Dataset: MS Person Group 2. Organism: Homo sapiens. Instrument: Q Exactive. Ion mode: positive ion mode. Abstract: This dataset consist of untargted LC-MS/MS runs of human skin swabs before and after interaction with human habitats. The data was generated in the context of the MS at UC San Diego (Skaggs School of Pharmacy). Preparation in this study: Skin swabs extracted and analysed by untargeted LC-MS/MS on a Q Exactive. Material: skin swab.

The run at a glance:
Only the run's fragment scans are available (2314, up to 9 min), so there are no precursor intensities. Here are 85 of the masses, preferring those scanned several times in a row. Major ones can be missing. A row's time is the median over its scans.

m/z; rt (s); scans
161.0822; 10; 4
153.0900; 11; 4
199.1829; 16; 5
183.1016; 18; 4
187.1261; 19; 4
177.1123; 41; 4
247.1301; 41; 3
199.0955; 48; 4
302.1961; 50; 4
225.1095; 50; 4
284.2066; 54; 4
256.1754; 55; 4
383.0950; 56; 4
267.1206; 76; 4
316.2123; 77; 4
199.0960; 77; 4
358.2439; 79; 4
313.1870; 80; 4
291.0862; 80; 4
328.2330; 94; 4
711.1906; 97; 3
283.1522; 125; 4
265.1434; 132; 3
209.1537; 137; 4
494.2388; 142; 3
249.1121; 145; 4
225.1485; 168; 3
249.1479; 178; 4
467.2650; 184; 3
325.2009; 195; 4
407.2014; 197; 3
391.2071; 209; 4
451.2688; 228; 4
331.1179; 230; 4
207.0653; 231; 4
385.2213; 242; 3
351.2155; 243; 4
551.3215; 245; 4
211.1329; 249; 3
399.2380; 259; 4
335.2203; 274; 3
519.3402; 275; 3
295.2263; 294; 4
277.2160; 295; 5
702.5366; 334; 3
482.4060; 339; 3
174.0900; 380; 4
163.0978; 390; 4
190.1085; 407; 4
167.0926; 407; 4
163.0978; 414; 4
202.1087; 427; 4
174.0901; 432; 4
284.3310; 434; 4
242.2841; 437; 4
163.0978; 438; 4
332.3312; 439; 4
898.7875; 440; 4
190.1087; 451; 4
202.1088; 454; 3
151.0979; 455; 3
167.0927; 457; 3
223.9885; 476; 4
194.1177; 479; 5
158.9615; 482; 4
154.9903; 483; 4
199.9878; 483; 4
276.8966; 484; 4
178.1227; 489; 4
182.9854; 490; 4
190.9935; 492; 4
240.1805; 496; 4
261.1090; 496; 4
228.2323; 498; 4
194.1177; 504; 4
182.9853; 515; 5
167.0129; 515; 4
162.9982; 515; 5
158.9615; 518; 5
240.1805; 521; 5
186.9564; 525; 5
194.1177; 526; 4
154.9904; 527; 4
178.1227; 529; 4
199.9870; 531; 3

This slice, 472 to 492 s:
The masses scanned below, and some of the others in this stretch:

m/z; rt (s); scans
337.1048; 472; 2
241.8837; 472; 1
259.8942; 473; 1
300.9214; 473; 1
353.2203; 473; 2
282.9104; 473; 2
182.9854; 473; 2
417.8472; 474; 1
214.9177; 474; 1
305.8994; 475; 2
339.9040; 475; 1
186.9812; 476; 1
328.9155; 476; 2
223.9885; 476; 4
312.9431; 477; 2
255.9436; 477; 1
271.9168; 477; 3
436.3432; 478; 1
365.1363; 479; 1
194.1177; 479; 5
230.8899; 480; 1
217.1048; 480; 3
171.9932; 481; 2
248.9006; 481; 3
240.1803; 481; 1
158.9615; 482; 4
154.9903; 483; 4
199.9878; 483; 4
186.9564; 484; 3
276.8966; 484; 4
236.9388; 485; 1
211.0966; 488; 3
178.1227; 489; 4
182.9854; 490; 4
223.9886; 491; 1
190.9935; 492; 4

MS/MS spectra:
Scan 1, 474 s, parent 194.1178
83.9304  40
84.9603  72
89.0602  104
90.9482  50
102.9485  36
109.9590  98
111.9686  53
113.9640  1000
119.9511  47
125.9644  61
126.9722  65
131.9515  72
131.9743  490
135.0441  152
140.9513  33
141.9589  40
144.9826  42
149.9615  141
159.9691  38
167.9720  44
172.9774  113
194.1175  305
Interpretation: Best ion formula, uncertain: C11H16NO2+. Some main peaks are unassigned, so the spectrum may be mixed.

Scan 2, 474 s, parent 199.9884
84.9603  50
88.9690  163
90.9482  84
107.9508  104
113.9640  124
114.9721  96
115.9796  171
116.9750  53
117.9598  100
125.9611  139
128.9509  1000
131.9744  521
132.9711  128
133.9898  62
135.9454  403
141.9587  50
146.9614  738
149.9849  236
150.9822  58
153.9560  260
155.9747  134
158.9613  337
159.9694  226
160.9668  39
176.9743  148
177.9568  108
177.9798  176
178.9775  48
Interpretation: Reads as inorganic or metal-containing ion. Confidence 0.80.

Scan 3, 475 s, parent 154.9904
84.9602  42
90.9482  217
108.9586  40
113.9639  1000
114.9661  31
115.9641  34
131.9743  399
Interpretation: Reads as inorganic or metal-containing ion. Confidence 0.80.

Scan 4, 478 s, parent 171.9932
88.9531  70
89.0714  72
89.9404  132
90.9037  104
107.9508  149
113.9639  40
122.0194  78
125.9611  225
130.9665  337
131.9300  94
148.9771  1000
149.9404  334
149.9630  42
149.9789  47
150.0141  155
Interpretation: Reads as inorganic or metal-containing ion. Confidence 0.80.

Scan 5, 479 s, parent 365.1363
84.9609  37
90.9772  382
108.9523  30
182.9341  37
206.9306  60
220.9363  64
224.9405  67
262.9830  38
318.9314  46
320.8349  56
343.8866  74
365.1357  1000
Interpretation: Best ion formula, uncertain: C20H22NaO5+. This ion alone may not settle the call.

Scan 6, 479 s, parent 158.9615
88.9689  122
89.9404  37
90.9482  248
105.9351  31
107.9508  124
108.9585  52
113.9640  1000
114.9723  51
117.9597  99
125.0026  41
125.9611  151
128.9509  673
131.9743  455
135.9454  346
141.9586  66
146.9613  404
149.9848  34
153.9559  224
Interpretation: Reads as salt cluster ion. Confidence 0.80.

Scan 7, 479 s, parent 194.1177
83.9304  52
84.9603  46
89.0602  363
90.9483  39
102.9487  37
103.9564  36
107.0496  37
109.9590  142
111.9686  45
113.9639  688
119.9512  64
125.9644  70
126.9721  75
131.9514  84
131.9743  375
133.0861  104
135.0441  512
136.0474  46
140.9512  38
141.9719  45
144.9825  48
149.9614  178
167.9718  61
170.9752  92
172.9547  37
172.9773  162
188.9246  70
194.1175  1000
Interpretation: Best ion formula, uncertain: C11H16NO2+.

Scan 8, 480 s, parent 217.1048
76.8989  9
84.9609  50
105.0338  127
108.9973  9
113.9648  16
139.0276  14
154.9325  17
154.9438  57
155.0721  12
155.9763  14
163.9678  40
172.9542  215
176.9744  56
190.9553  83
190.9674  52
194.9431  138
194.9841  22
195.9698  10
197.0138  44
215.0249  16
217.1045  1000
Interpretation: Reads as inorganic or metal-containing ion. Confidence 0.80.

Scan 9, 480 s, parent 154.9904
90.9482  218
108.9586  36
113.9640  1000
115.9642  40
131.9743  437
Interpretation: Reads as inorganic or metal-containing ion. Confidence 0.80.

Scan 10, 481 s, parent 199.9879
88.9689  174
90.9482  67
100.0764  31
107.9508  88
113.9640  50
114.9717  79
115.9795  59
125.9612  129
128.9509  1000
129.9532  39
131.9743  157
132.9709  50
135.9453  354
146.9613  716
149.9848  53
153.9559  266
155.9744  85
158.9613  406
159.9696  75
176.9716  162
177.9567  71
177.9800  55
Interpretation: Reads as inorganic or metal-containing ion. Confidence 0.80.

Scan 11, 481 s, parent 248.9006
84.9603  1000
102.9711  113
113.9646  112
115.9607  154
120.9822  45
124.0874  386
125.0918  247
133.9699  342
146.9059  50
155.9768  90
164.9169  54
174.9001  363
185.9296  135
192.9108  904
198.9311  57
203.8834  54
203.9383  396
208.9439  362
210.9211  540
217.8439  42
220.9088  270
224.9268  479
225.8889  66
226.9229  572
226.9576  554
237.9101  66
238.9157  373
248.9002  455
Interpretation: Reads as inorganic or metal-containing ion. Confidence 0.80.

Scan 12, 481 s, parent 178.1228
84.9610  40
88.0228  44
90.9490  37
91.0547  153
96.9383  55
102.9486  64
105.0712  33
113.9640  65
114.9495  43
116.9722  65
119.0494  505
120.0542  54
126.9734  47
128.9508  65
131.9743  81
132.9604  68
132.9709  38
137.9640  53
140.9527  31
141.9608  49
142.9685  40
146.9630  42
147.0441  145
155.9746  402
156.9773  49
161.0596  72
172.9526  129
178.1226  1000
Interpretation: Best ion formula, uncertain: C11H16NO+.

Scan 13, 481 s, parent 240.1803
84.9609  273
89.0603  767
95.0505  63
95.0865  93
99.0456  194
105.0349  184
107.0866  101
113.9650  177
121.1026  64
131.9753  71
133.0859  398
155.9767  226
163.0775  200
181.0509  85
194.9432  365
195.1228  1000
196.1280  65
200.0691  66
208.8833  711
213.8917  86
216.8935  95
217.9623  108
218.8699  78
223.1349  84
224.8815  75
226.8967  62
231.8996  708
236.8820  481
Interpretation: Best ion formula, uncertain: C10H26NO5+. A better scan would help confirm this. Some main peaks are unassigned, so the spectrum may be mixed.

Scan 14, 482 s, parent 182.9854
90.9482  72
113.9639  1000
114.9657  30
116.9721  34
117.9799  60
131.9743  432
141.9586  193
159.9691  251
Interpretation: Reads as inorganic or metal-containing ion. Confidence 0.80.

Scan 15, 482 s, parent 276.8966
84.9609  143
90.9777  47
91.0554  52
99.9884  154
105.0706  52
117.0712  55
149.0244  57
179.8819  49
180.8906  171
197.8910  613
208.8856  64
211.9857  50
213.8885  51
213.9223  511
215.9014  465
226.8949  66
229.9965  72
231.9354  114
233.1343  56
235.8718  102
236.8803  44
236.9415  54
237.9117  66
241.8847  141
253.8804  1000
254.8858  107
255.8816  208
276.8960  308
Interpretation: Reads as inorganic or metal-containing ion. Confidence 0.80.

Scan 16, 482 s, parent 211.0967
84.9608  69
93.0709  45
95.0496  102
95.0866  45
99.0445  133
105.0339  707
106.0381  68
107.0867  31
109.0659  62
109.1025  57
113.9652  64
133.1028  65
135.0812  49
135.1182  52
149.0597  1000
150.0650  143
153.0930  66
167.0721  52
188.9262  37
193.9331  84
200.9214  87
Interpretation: Tentatively 2-(2-Hydroxyethoxy)ethyl benzoate, O=C(OCCOCCO)c1ccccc1 (C11H14O4, [M+H]+). Confidence 0.66. Likely class: Benzene and substituted derivatives.
Peaks: 149.0597 C9H9O2+ (loss of C2H6O2); 105.0339 C7H5O+ (loss of C4H10O3); 99.0445 C5H7O2+ (loss of C6H8O2); 95.0866 C7H11+ (loss of C4H4O4); 95.0496 C6H7O+ (loss of C5H8O3); 93.0709 C7H9+ (loss of C4H6O4)
Candidates for C11H14O4 [M+H]+, with the chance of each: 2-(2-Hydroxyethoxy)ethyl benzoate, O=C(OCCOCCO)c1ccccc1 (66%); something else (34%)

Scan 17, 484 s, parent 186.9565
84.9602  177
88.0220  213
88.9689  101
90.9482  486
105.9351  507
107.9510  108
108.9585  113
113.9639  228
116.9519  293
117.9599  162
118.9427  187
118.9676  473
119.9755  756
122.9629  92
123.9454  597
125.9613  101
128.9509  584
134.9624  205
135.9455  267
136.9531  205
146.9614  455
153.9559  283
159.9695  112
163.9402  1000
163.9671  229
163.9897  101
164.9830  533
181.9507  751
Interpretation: Reads as inorganic or metal-containing ion. Confidence 0.80.

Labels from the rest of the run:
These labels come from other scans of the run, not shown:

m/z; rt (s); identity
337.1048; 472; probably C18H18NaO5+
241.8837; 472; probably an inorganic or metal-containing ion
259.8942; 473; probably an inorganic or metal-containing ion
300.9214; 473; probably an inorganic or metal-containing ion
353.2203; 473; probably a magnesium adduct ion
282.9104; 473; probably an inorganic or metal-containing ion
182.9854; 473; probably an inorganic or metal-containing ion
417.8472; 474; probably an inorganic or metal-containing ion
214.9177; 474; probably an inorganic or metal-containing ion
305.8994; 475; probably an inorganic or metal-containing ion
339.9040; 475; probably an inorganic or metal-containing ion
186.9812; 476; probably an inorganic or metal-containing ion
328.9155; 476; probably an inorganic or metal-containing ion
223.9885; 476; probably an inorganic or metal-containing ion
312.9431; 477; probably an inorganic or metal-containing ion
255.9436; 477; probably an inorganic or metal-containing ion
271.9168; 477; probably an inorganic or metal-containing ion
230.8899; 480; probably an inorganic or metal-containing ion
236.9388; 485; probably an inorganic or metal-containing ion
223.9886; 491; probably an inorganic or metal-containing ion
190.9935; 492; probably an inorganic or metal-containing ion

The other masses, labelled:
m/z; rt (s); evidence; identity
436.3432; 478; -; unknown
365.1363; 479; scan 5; tentatively C20H22NaO5+
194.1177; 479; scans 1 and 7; tentatively C11H16NO2+ (the spectrum may be mixed)
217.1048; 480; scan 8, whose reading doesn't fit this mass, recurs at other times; unknown (perhaps background, or a peak's tail)
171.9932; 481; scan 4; probably an inorganic or metal-containing ion
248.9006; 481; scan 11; probably an inorganic or metal-containing ion
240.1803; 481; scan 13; tentatively C10H26NO5+ (the spectrum may be mixed)
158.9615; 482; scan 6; probably a salt cluster ion
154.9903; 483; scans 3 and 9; probably an inorganic or metal-containing ion
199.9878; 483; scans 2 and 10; probably an inorganic or metal-containing ion
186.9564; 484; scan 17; probably an inorganic or metal-containing ion
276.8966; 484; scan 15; probably an inorganic or metal-containing ion
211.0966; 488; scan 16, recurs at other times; tentatively 2-(2-Hydroxyethoxy)ethyl benzoate, C11H14O4 [M+H]+, usually a lab contaminant (perhaps background, or a peak's tail)
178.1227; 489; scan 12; tentatively C11H16NO+
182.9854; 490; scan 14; probably an inorganic or metal-containing ion